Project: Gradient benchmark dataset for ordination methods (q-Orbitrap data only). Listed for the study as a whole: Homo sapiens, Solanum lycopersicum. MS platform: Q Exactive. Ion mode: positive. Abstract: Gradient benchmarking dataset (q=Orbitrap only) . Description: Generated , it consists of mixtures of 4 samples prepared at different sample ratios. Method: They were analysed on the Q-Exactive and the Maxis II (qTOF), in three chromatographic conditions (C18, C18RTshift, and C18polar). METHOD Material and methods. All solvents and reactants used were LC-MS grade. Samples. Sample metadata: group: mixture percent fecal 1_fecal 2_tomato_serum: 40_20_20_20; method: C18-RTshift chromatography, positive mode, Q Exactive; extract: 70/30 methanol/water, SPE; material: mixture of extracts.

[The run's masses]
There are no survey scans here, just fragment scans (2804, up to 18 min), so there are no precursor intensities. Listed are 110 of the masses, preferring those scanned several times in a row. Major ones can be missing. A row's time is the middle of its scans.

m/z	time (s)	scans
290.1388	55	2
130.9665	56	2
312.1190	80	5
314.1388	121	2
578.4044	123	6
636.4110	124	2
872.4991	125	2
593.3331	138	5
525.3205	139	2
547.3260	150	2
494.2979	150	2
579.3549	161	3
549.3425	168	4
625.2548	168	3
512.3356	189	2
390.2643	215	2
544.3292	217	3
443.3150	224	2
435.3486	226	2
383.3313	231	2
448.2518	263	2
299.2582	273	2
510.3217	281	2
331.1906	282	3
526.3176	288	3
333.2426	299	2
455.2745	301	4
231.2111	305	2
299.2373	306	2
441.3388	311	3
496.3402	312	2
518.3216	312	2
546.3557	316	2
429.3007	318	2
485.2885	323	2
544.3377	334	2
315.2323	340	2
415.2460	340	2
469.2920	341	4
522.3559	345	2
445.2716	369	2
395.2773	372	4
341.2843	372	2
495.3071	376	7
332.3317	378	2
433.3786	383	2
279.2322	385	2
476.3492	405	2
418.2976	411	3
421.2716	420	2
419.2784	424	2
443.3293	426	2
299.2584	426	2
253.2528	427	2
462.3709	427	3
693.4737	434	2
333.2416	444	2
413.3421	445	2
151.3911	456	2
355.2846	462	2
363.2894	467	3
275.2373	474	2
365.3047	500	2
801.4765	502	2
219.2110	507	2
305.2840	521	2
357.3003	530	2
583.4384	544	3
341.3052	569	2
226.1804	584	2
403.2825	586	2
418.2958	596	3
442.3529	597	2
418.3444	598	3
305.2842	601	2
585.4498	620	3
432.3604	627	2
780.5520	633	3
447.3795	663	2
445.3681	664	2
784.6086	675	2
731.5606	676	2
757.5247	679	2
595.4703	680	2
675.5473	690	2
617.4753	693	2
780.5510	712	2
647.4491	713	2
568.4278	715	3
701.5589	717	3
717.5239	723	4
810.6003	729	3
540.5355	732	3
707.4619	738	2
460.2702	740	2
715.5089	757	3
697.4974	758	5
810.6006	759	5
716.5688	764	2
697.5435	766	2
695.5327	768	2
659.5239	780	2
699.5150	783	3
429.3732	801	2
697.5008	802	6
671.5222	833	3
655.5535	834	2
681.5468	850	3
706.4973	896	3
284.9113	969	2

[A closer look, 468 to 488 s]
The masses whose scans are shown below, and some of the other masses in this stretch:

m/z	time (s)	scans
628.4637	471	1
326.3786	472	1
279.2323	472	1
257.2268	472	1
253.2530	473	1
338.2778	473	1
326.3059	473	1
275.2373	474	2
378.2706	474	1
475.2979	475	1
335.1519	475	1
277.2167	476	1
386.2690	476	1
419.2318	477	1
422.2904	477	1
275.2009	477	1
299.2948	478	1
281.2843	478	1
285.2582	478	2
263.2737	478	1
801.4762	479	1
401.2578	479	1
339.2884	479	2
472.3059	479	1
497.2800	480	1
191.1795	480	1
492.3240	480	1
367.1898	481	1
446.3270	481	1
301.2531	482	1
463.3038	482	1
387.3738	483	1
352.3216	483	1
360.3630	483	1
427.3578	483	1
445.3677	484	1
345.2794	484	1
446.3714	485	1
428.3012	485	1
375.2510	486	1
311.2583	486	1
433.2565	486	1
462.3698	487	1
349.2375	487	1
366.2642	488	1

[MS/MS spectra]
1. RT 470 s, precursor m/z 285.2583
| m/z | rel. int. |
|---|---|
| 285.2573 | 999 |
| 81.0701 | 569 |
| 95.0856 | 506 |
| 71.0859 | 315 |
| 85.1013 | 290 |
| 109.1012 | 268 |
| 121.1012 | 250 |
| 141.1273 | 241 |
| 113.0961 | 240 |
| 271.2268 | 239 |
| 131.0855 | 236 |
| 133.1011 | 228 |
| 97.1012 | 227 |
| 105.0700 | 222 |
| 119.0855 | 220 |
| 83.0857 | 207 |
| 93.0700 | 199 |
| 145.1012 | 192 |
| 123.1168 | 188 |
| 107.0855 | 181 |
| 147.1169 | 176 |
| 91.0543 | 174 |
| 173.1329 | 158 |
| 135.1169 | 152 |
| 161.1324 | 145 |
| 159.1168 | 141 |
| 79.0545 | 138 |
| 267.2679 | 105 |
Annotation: Ion formula C21H33+; adduct and structure open. (p = 0.96).
Fragment ions: m/z 285.2573 C21H33+ precursor; m/z 173.1329 C13H17+; m/z 161.1324 C12H17+; m/z 159.1168 C12H15+; m/z 147.1169 C11H15+; m/z 145.1012 C11H13+; m/z 131.0855 C10H11+; m/z 119.0855 C9H11+; m/z 109.1012 C8H13+; m/z 107.0855 C8H11+; m/z 105.0700 C8H9+; m/z 97.1012 C7H13+; m/z 95.0856 C7H11+; m/z 93.0700 C7H9+; m/z 91.0543 C7H7+; m/z 85.1013 C6H13+; m/z 83.0857 C6H11+; m/z 81.0701 C6H9+; m/z 79.0545 C6H7+; m/z 71.0859 C5H11+

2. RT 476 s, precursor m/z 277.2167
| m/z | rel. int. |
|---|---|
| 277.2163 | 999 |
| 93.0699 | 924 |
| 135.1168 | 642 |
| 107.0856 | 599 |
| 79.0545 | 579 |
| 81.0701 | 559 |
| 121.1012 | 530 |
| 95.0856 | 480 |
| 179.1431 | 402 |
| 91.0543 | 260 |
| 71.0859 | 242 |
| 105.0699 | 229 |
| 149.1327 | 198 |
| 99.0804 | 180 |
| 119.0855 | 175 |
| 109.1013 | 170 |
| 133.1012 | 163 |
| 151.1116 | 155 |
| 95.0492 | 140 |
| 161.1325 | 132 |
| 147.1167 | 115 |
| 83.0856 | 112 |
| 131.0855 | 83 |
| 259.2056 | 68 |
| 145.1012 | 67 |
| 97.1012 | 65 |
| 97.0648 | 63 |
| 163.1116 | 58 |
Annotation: Ion formula C18H29O2+; adduct and structure open. May be an in-source fragment. (p = 1.00).
Fragment ions: m/z 277.2163 C18H29O2+ precursor; m/z 259.2056 C18H27O+ (H2O lost); m/z 179.1431 C12H19O+ (C6H10O lost); m/z 163.1116 C11H15O+; m/z 161.1325 C12H17+; m/z 151.1116 C10H15O+; m/z 149.1327 C11H17+; m/z 147.1167 C11H15+; m/z 145.1012 C11H13+; m/z 131.0855 C10H11+; m/z 119.0855 C9H11+; m/z 109.1013 C8H13+; m/z 107.0856 C8H11+; m/z 105.0699 C8H9+; m/z 99.0804 C6H11O+; m/z 97.1012 C7H13+; m/z 97.0648 C6H9O+; m/z 95.0856 C7H11+; m/z 95.0492 C6H7O+; m/z 93.0699 C7H9+; m/z 91.0543 C7H7+; m/z 83.0856 C6H11+; m/z 81.0701 C6H9+; m/z 79.0545 C6H7+; m/z 71.0859 C5H11+

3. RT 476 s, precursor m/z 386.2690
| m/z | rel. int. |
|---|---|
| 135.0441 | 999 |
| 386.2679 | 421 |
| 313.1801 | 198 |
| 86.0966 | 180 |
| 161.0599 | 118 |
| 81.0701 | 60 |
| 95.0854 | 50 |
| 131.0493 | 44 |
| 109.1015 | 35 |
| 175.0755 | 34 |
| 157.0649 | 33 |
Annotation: Tentatively CC(C)CNC(=O)C=CCCCCCCCCC=Cc1ccc2c(c1)OCO2 or a related isomer (C24H35NO3, [M+H]+). (p = 0.52). Likely class: Benzodioxoles.
Fragment ions: m/z 386.2679 C24H36NO3+ precursor; m/z 313.1801 C20H25O3+ (C4H11N lost); m/z 161.0599 C10H9O2+; m/z 135.0441 C8H7O2+; m/z 131.0493 C9H7O+; m/z 95.0854 C7H11+; m/z 86.0966 C5H12N+; m/z 81.0701 C6H9+
Candidates for C24H35NO3 [M+H]+, with the chance of each: 0.39 CC(C)CNC(=O)C=CCCCCCCCCC=Cc1ccc2c(c1)OCO2; 0.61 something else

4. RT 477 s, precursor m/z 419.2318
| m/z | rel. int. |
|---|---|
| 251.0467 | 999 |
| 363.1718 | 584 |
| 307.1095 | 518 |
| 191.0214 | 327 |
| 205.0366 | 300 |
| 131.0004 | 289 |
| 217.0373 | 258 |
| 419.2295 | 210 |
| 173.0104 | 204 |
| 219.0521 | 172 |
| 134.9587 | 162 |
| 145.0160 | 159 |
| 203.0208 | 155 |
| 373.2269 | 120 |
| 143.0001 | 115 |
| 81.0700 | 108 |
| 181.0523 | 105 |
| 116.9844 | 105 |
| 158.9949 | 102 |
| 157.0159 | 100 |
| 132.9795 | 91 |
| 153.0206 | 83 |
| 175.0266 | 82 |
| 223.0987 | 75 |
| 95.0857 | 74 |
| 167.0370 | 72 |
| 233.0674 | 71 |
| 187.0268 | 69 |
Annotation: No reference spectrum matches. No confident formula. Mass differences fit CH2O2 to 373.2269. By mass alone: 95.0857 C7H11+, 81.0700 C6H9+.

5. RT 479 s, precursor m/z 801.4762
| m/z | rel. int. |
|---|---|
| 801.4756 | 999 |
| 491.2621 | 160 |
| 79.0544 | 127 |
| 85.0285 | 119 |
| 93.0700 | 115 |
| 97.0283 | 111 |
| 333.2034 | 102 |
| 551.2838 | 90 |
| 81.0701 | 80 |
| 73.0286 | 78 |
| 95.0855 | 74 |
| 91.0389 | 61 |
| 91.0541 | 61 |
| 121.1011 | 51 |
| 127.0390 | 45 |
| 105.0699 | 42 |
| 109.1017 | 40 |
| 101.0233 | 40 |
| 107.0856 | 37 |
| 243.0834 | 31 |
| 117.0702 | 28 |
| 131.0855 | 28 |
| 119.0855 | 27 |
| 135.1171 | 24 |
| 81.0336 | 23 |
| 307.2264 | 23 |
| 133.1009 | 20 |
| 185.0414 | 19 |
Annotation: C43H70NaO12+; most likely C43H70O12 as [M+Na]+. No structure assigned. (p = 0.74).
Fragment ions: m/z 801.4756 C43H70NaO12+ precursor; m/z 491.2621 C25H40NaO8+; m/z 333.2034 C18H30NaO4+; m/z 307.2264 C19H31O3+; m/z 243.0834 C9H16NaO6+; m/z 185.0414 C6H10NaO5+; m/z 131.0855 C10H11+; m/z 127.0390 C6H7O3+; m/z 119.0855 C9H11+; m/z 117.0702 C9H9+; m/z 109.1017 C8H13+; m/z 107.0856 C8H11+; m/z 105.0699 C8H9+; m/z 101.0233 C4H5O3+; m/z 97.0283 C5H5O2+; m/z 95.0855 C7H11+; m/z 93.0700 C7H9+; m/z 91.0541 C7H7+; m/z 91.0389 C3H7O3+; m/z 85.0285 C4H5O2+; m/z 81.0701 C6H9+; m/z 81.0336 C5H5O+; m/z 79.0544 C6H7+; m/z 73.0286 C3H5O2+

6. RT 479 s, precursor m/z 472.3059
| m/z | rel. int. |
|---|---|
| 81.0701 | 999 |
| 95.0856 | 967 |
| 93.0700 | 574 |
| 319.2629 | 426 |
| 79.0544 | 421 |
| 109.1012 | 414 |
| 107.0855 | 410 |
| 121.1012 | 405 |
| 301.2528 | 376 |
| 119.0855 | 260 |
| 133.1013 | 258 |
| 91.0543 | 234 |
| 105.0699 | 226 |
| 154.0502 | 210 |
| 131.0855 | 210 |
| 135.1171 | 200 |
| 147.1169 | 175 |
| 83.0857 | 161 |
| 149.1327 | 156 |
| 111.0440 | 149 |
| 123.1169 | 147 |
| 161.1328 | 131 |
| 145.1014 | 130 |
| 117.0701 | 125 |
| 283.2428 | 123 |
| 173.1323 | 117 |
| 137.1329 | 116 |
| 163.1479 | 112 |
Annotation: Ion formula C28H42NO5+; adduct and structure open. (p = 0.95).
Fragment ions: m/z 319.2629 C21H35O2+; m/z 301.2528 C21H33O+; m/z 283.2428 C21H31+; m/z 173.1323 C13H17+; m/z 163.1479 C12H19+; m/z 161.1328 C12H17+; m/z 154.0502 C7H8NO3+; m/z 149.1327 C11H17+; m/z 147.1169 C11H15+; m/z 145.1014 C11H13+; m/z 137.1329 C10H17+; m/z 131.0855 C10H11+; m/z 119.0855 C9H11+; m/z 117.0701 C9H9+; m/z 111.0440 C6H7O2+; m/z 109.1012 C8H13+; m/z 107.0855 C8H11+; m/z 105.0699 C8H9+; m/z 95.0856 C7H11+; m/z 93.0700 C7H9+; m/z 91.0543 C7H7+; m/z 83.0857 C6H11+; m/z 81.0701 C6H9+; m/z 79.0544 C6H7+

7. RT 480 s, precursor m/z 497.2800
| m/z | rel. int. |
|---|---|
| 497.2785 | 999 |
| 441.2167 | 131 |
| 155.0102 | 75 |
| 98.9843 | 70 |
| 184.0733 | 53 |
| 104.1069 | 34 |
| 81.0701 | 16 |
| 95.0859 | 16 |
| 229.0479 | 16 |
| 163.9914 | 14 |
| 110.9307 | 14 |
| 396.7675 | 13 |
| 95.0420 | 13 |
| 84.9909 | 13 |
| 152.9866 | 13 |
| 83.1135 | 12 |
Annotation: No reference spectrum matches. No confident formula. Mass differences fit C4H8 to 441.2167. By mass alone: 104.1069 C5H14NO+, 95.0859 C7H11+, 81.0701 C6H9+. Possible markers: 104.1069 (choline).

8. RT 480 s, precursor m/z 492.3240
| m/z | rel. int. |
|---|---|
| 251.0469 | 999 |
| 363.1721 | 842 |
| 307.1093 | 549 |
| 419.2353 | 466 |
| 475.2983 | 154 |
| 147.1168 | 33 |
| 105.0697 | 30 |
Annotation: Tentatively bis(2,4-ditert-butylphenyl) hydrogen phosphate, CC(C)(C)c1ccc(OP(=O)(O)Oc2ccc(C(C)(C)C)cc2C(C)(C)C)c(C(C)(C)C)c1 or a related isomer (C28H43O4P, [M+NH4]+). (p = 0.51). Likely class: Organic phosphoric acids and derivatives.
Fragment ions: m/z 475.2983 C28H44O4P+ (NH3 lost); m/z 419.2353 C24H36O4P+ (C4H11N lost); m/z 363.1721 C20H28O4P+; m/z 307.1093 C16H20O4P+; m/z 251.0469 C12H12O4P+
Candidates for C28H43O4P [M+NH4]+, with the chance of each: 0.49 bis(2,4-ditert-butylphenyl) hydrogen phosphate, CC(C)(C)c1ccc(OP(=O)(O)Oc2ccc(C(C)(C)C)cc2C(C)(C)C)c(C(C)(C)C)c1; 0.04 bis(2,6-ditert-butylphenyl) hydrogen phosphate, CC(C)(C)c1cccc(C(C)(C)C)c1OP(=O)(O)Oc1c(C(C)(C)C)cccc1C(C)(C)C; 0.03 bis(3,5-ditert-butylphenyl) hydrogen phosphate, CC(C)(C)c1cc(OP(=O)(O)Oc2cc(C(C)(C)C)cc(C(C)(C)C)c2)cc(C(C)(C)C)c1; 0.44 something else

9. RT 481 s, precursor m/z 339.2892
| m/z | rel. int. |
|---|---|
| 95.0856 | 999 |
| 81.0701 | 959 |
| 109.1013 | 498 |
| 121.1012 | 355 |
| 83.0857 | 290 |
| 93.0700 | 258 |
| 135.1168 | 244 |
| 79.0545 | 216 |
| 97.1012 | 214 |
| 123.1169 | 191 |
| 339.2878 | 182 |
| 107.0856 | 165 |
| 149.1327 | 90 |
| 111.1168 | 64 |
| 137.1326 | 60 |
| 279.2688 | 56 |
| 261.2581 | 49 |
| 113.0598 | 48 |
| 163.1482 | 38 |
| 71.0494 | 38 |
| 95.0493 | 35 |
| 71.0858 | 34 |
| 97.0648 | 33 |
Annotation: C21H39O3+; most likely C21H40O4 as [M+H-H2O]+. No structure assigned. (p = 0.94). Likely class: Glycerolipids.
Fragment ions: m/z 339.2878 C21H39O3+ precursor; m/z 279.2688 C19H35O+ (C2H4O2 lost); m/z 261.2581 C19H33+ (C2H6O3 lost); m/z 149.1327 C11H17+; m/z 137.1326 C10H17+; m/z 113.0598 C6H9O2+; m/z 111.1168 C8H15+; m/z 109.1013 C8H13+; m/z 107.0856 C8H11+; m/z 97.1012 C7H13+; m/z 95.0856 C7H11+; m/z 93.0700 C7H9+; m/z 83.0857 C6H11+; m/z 81.0701 C6H9+; m/z 79.0545 C6H7+

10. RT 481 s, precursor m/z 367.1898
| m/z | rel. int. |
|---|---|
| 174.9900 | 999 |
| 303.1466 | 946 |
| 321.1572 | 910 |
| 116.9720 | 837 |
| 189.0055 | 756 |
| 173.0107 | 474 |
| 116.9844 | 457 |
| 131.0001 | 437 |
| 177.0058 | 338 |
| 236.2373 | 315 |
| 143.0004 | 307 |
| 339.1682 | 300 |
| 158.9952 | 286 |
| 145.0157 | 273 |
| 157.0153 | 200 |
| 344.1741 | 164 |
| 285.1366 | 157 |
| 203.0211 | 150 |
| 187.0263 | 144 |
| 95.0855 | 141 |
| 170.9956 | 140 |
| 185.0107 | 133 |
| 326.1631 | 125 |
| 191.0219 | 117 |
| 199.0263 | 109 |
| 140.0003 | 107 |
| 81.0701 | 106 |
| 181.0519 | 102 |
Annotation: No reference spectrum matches. No confident formula. By mass alone: 95.0855 C7H11+, 81.0701 C6H9+.

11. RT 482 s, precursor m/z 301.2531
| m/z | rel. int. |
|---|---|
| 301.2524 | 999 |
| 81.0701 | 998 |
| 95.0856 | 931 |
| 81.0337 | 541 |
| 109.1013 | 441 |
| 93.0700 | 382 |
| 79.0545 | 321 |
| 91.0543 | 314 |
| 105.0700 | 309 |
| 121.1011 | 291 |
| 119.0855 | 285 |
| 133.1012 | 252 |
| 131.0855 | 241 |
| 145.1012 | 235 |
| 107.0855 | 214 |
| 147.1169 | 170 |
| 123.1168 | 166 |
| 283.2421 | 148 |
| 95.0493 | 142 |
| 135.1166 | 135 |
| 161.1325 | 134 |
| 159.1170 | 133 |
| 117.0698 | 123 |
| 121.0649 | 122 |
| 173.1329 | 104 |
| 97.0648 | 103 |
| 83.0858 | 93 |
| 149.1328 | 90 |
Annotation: Ion formula C21H33O+; adduct and structure open. (p = 0.99).
Fragment ions: m/z 301.2524 C21H33O+ precursor; m/z 283.2421 C21H31+ (H2O lost); m/z 173.1329 C13H17+; m/z 161.1325 C12H17+; m/z 159.1170 C12H15+; m/z 149.1328 C11H17+; m/z 147.1169 C11H15+; m/z 145.1012 C11H13+; m/z 131.0855 C10H11+; m/z 121.0649 C8H9O+; m/z 119.0855 C9H11+; m/z 117.0698 C9H9+; m/z 109.1013 C8H13+; m/z 107.0855 C8H11+; m/z 105.0700 C8H9+; m/z 97.0648 C6H9O+; m/z 95.0856 C7H11+; m/z 95.0493 C6H7O+; m/z 93.0700 C7H9+; m/z 91.0543 C7H7+; m/z 83.0858 C6H11+; m/z 81.0701 C6H9+; m/z 81.0337 C5H5O+; m/z 79.0545 C6H7+

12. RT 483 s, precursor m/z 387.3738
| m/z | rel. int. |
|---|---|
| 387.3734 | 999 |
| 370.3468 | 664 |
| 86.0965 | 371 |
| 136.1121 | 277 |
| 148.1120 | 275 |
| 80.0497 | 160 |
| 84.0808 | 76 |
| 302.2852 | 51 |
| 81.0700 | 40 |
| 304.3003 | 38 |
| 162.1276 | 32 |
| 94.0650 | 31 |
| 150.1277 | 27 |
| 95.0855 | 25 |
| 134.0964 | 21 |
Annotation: Ion formula C26H47N2+; adduct and structure open. (p = 0.95).
Fragment ions: m/z 387.3734 C26H47N2+ precursor; m/z 370.3468 C26H44N+ (NH3 lost); m/z 304.3003 C21H38N+ (C5H9N lost); m/z 302.2852 C21H36N+ (C5H11N lost); m/z 162.1276 C11H16N+; m/z 150.1277 C10H16N+; m/z 148.1120 C10H14N+; m/z 136.1121 C9H14N+; m/z 94.0650 C6H8N+; m/z 86.0965 C5H12N+; m/z 84.0808 C5H10N+; m/z 81.0700 C6H9+; m/z 80.0497 C5H6N+

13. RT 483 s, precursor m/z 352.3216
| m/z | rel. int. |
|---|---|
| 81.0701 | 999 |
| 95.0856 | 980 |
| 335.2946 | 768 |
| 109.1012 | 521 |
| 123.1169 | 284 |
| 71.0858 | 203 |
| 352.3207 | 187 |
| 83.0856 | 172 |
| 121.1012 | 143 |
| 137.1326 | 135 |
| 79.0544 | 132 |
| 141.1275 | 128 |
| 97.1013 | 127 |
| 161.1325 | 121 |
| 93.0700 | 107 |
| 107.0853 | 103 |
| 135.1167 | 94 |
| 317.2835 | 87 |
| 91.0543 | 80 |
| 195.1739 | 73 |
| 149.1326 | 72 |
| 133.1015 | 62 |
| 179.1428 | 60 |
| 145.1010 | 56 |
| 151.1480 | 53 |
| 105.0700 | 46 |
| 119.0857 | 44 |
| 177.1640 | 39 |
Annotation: C22H42NO2+; most likely C22H38O2 as [M+NH4]+. No structure assigned. (p = 0.78).
Fragment ions: m/z 352.3207 C22H42NO2+ precursor; m/z 335.2946 C22H39O2+ (NH3 lost); m/z 317.2835 C22H37O+ (H2O + NH3 lost); m/z 195.1739 C13H23O+; m/z 179.1428 C12H19O+; m/z 161.1325 C12H17+; m/z 151.1480 C11H19+; m/z 149.1326 C11H17+; m/z 145.1010 C11H13+; m/z 141.1275 C9H17O+; m/z 137.1326 C10H17+; m/z 119.0857 C9H11+; m/z 109.1012 C8H13+; m/z 107.0853 C8H11+; m/z 105.0700 C8H9+; m/z 97.1013 C7H13+; m/z 95.0856 C7H11+; m/z 93.0700 C7H9+; m/z 91.0543 C7H7+; m/z 83.0856 C6H11+; m/z 81.0701 C6H9+; m/z 79.0544 C6H7+; m/z 71.0858 C5H11+

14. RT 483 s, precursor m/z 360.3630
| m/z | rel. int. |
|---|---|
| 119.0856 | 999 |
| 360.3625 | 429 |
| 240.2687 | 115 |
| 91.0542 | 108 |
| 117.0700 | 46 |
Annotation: Ion formula C25H46N+; adduct and structure open. (p = 1.00). Likely class: Benzene and substituted derivatives.
Fragment ions: m/z 360.3625 C25H46N+ precursor; m/z 240.2687 C16H34N+; m/z 119.0856 C9H11+; m/z 117.0700 C9H9+; m/z 91.0542 C7H7+

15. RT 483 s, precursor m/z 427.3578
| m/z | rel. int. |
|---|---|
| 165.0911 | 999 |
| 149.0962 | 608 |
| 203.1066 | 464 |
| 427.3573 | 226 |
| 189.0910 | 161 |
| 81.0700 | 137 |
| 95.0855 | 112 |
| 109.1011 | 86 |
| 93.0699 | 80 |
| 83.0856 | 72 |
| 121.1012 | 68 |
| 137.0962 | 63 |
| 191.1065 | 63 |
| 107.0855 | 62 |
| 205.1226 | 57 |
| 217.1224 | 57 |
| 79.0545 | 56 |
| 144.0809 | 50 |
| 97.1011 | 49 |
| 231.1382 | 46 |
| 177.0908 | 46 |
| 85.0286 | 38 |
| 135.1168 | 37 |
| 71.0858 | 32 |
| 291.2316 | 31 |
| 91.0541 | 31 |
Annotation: Ion formula C29H47O2+; adduct and structure open. (p = 0.98). Likely class: Prenol lipids.
Fragment ions: m/z 427.3573 C29H47O2+ precursor; m/z 231.1382 C15H19O2+; m/z 217.1224 C14H17O2+; m/z 205.1226 C13H17O2+; m/z 203.1066 C13H15O2+; m/z 191.1065 C12H15O2+; m/z 189.0910 C12H13O2+; m/z 177.0908 C11H13O2+; m/z 165.0911 C10H13O2+; m/z 149.0962 C10H13O+; m/z 137.0962 C9H13O+; m/z 109.1011 C8H13+; m/z 107.0855 C8H11+; m/z 97.1011 C7H13+; m/z 95.0855 C7H11+; m/z 93.0699 C7H9+; m/z 83.0856 C6H11+; m/z 81.0700 C6H9+; m/z 79.0545 C6H7+

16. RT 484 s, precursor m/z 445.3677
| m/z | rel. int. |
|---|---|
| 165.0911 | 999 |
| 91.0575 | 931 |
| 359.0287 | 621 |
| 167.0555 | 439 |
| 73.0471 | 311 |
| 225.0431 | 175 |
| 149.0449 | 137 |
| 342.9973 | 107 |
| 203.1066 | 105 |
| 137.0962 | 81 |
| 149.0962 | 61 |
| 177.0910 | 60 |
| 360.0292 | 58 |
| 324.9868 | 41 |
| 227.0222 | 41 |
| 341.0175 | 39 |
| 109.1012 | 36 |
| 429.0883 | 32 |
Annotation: Tentative composition C29H49O3+. Some main peaks are unassigned, so the spectrum may be mixed.

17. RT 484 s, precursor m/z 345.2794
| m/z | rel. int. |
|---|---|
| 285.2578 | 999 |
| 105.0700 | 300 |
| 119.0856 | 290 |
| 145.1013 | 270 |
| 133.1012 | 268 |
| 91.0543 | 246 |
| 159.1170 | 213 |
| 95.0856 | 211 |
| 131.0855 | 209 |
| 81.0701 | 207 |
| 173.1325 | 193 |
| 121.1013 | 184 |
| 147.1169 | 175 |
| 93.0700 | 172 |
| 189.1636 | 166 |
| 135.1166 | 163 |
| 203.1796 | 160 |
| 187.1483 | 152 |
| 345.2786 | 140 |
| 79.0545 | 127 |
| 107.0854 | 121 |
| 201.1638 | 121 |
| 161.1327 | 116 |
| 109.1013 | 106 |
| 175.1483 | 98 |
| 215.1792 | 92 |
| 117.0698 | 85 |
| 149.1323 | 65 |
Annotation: Ion formula C23H37O2+; adduct and structure open. (p = 0.99).
Fragment ions: m/z 345.2786 C23H37O2+ precursor; m/z 285.2578 C21H33+ (C2H4O2 lost); m/z 215.1792 C16H23+; m/z 203.1796 C15H23+; m/z 201.1638 C15H21+; m/z 189.1636 C14H21+; m/z 187.1483 C14H19+; m/z 175.1483 C13H19+; m/z 173.1325 C13H17+; m/z 161.1327 C12H17+; m/z 159.1170 C12H15+; m/z 149.1323 C11H17+; m/z 147.1169 C11H15+; m/z 145.1013 C11H13+; m/z 131.0855 C10H11+; m/z 119.0856 C9H11+; m/z 117.0698 C9H9+; m/z 109.1013 C8H13+; m/z 107.0854 C8H11+; m/z 105.0700 C8H9+; m/z 95.0856 C7H11+; m/z 93.0700 C7H9+; m/z 91.0543 C7H7+; m/z 81.0701 C6H9+; m/z 79.0545 C6H7+

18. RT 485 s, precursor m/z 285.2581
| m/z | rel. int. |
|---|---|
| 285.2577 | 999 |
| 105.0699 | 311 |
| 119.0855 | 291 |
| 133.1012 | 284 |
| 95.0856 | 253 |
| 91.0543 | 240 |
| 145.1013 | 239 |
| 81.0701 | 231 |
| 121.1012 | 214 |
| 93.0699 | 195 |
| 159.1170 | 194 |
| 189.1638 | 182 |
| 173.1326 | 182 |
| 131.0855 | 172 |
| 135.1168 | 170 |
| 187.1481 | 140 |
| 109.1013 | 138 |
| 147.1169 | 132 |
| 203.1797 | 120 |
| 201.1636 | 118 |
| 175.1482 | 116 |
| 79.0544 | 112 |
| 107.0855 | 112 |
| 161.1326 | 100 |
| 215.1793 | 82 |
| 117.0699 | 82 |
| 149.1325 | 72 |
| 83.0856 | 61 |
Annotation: Ion formula C21H33+; adduct and structure open. (p = 1.00).
Fragment ions: m/z 285.2577 C21H33+ precursor; m/z 215.1793 C16H23+ (C5H10 lost); m/z 203.1797 C15H23+ (C6H10 lost); m/z 201.1636 C15H21+ (C6H12 lost); m/z 189.1638 C14H21+ (C7H12 lost); m/z 187.1481 C14H19+ (C7H14 lost); m/z 175.1482 C13H19+; m/z 173.1326 C13H17+; m/z 161.1326 C12H17+; m/z 159.1170 C12H15+; m/z 149.1325 C11H17+; m/z 147.1169 C11H15+; m/z 145.1013 C11H13+; m/z 131.0855 C10H11+; m/z 119.0855 C9H11+; m/z 117.0699 C9H9+; m/z 109.1013 C8H13+; m/z 107.0855 C8H11+; m/z 105.0699 C8H9+; m/z 95.0856 C7H11+; m/z 93.0699 C7H9+; m/z 91.0543 C7H7+; m/z 83.0856 C6H11+; m/z 81.0701 C6H9+; m/z 79.0544 C6H7+

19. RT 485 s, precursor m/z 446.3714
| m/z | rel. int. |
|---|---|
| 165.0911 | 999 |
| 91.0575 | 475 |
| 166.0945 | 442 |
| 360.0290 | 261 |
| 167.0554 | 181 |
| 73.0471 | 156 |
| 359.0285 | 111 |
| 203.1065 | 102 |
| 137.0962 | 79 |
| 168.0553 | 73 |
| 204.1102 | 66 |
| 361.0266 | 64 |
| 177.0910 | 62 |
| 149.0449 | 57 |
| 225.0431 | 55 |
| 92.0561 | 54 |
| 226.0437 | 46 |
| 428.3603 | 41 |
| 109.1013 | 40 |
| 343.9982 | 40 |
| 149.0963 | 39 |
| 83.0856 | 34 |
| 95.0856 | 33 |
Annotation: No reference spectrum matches. No confident formula. By mass alone: 168.0553 C10H6N3+, 165.0911 C10H13O2+, 149.0449 C5H9O5+, 137.0962 C9H13O+.

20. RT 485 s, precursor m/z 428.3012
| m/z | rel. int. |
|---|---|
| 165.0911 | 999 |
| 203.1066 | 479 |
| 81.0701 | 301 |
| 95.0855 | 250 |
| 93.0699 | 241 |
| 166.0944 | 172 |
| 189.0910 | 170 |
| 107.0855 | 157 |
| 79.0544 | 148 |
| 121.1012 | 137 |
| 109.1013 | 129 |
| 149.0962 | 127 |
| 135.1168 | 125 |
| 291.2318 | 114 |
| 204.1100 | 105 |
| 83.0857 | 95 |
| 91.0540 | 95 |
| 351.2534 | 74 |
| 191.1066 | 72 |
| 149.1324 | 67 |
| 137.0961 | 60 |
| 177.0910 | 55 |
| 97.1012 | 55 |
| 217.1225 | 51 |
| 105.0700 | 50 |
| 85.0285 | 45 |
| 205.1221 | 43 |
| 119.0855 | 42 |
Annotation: Tentative composition C23H42NO6+. (p = 0.74).
Fragment ions: m/z 351.2534 C21H35O4+ (C2H7NO2 lost); m/z 291.2318 C19H31O2+; m/z 217.1225 C14H17O2+; m/z 205.1221 C13H17O2+; m/z 203.1066 C13H15O2+; m/z 191.1066 C12H15O2+; m/z 189.0910 C12H13O2+; m/z 177.0910 C11H13O2+; m/z 165.0911 C10H13O2+; m/z 149.1324 C11H17+; m/z 149.0962 C10H13O+; m/z 137.0961 C9H13O+; m/z 119.0855 C9H11+; m/z 109.1013 C8H13+; m/z 107.0855 C8H11+; m/z 105.0700 C8H9+; m/z 97.1012 C7H13+; m/z 95.0855 C7H11+; m/z 93.0699 C7H9+; m/z 91.0540 C7H7+; m/z 85.0285 C4H5O2+; m/z 83.0857 C6H11+; m/z 81.0701 C6H9+; m/z 79.0544 C6H7+

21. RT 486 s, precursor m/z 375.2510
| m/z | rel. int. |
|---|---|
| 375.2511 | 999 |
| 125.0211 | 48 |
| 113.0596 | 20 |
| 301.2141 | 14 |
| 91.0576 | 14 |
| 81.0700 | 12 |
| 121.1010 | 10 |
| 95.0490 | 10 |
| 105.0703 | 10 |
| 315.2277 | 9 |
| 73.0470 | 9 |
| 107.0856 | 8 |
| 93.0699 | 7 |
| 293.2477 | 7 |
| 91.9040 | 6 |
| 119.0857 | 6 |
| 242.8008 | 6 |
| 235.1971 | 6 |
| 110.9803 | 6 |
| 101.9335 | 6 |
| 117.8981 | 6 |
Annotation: Ion formula C21H36NaO4+; adduct and structure open. (p = 0.92).
Fragment ions: m/z 375.2511 C21H36NaO4+ precursor; m/z 301.2141 C18H30NaO2+ (C3H6O2 lost); m/z 293.2477 C19H33O2+ (C2H3NaO2 lost); m/z 125.0211 C4H6NaO3+; m/z 119.0857 C9H11+; m/z 113.0596 C6H9O2+; m/z 107.0856 C8H11+; m/z 105.0703 C8H9+; m/z 95.0490 C6H7O+; m/z 93.0699 C7H9+; m/z 81.0700 C6H9+

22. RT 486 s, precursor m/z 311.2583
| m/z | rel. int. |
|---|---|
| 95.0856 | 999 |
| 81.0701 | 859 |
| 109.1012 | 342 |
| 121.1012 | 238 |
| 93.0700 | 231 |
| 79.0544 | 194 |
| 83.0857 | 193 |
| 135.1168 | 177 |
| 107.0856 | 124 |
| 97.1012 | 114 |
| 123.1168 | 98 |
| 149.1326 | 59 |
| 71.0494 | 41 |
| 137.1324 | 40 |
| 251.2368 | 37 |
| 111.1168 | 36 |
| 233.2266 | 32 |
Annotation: Ion formula C19H35O3+; adduct and structure open. (p = 1.00). Likely class: Fatty Acyls.
Fragment ions: m/z 149.1326 C11H17+; m/z 109.1012 C8H13+; m/z 107.0856 C8H11+; m/z 97.1012 C7H13+; m/z 95.0856 C7H11+; m/z 93.0700 C7H9+; m/z 83.0857 C6H11+; m/z 81.0701 C6H9+; m/z 79.0544 C6H7+; m/z 71.0494 C4H7O+

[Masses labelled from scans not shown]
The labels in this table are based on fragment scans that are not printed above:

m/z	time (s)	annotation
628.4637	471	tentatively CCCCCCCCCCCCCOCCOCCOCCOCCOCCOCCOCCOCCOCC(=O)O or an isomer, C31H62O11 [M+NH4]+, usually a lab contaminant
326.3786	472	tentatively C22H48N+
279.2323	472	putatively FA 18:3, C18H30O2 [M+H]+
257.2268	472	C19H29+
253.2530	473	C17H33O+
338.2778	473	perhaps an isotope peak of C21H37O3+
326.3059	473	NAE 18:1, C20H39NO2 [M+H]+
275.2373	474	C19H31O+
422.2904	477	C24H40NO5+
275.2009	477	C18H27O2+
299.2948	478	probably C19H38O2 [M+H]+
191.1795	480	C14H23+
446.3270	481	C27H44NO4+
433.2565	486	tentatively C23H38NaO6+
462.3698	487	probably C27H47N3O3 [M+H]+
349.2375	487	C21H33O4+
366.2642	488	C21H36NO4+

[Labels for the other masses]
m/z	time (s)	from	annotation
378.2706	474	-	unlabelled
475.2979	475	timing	probably [M+H]+ of the molecule that gives 492.3240 (C28H43O4P), usually a lab contaminant
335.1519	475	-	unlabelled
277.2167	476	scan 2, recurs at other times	C18H29O2+ (perhaps background, or a peak's tail)
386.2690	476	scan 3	tentatively CC(C)CNC(=O)C=CCCCCCCCCC=Cc1ccc2c(c1)OCO2 or an isomer, C24H35NO3 [M+H]+
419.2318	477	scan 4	unlabelled
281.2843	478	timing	probably [M+H-H2O]+ of the molecule that gives 299.2948 (C19H38O2)
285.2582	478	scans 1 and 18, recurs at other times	C21H33+ (perhaps background, or a peak's tail)
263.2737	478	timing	probably [M+H-2H2O]+ of the molecule that gives 299.2948 (C19H38O2)
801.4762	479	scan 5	probably C43H70O12 [M+Na]+
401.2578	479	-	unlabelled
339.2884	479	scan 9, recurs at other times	probably C21H40O4 [M+H-H2O]+ (perhaps background, or a peak's tail)
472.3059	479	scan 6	C28H42NO5+
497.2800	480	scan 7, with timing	probably [M+Na]+ of the molecule that gives 492.3240 (C28H43O4P), usually a lab contaminant
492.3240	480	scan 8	tentatively bis(2,4-ditert-butylphenyl) hydrogen phosphate or an isomer, C28H43O4P [M+NH4]+, usually a lab contaminant
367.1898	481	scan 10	unlabelled
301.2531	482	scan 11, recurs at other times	C21H33O+ (perhaps background, or a peak's tail)
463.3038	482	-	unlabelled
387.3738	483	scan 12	C26H47N2+
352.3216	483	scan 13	probably C22H38O2 [M+NH4]+
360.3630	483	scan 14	C25H46N+
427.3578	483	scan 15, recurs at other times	C29H47O2+ (perhaps background, or a peak's tail)
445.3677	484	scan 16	tentatively C29H49O3+ (the spectrum may be mixed)
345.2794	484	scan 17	C23H37O2+
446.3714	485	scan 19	unlabelled
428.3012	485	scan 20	tentatively C23H42NO6+
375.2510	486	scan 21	C21H36NaO4+
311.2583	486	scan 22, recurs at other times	C19H35O3+ (perhaps background, or a peak's tail)

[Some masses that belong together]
- At 478 s, 3 masses probably come from one molecule, C19H38O2: 299.2948 [M+H]+, 281.2843 [M+H-H2O]+ and 263.2737 [M+H-2H2O]+.
- At 480 s, 3 masses probably come from one molecule, tentatively bis(2,4-ditert-butylphenyl) hydrogen phosphate or an isomer (C28H43O4P), usually a lab contaminant: 492.3240 [M+NH4]+, 475.2979 [M+H]+ and 497.2800 [M+Na]+.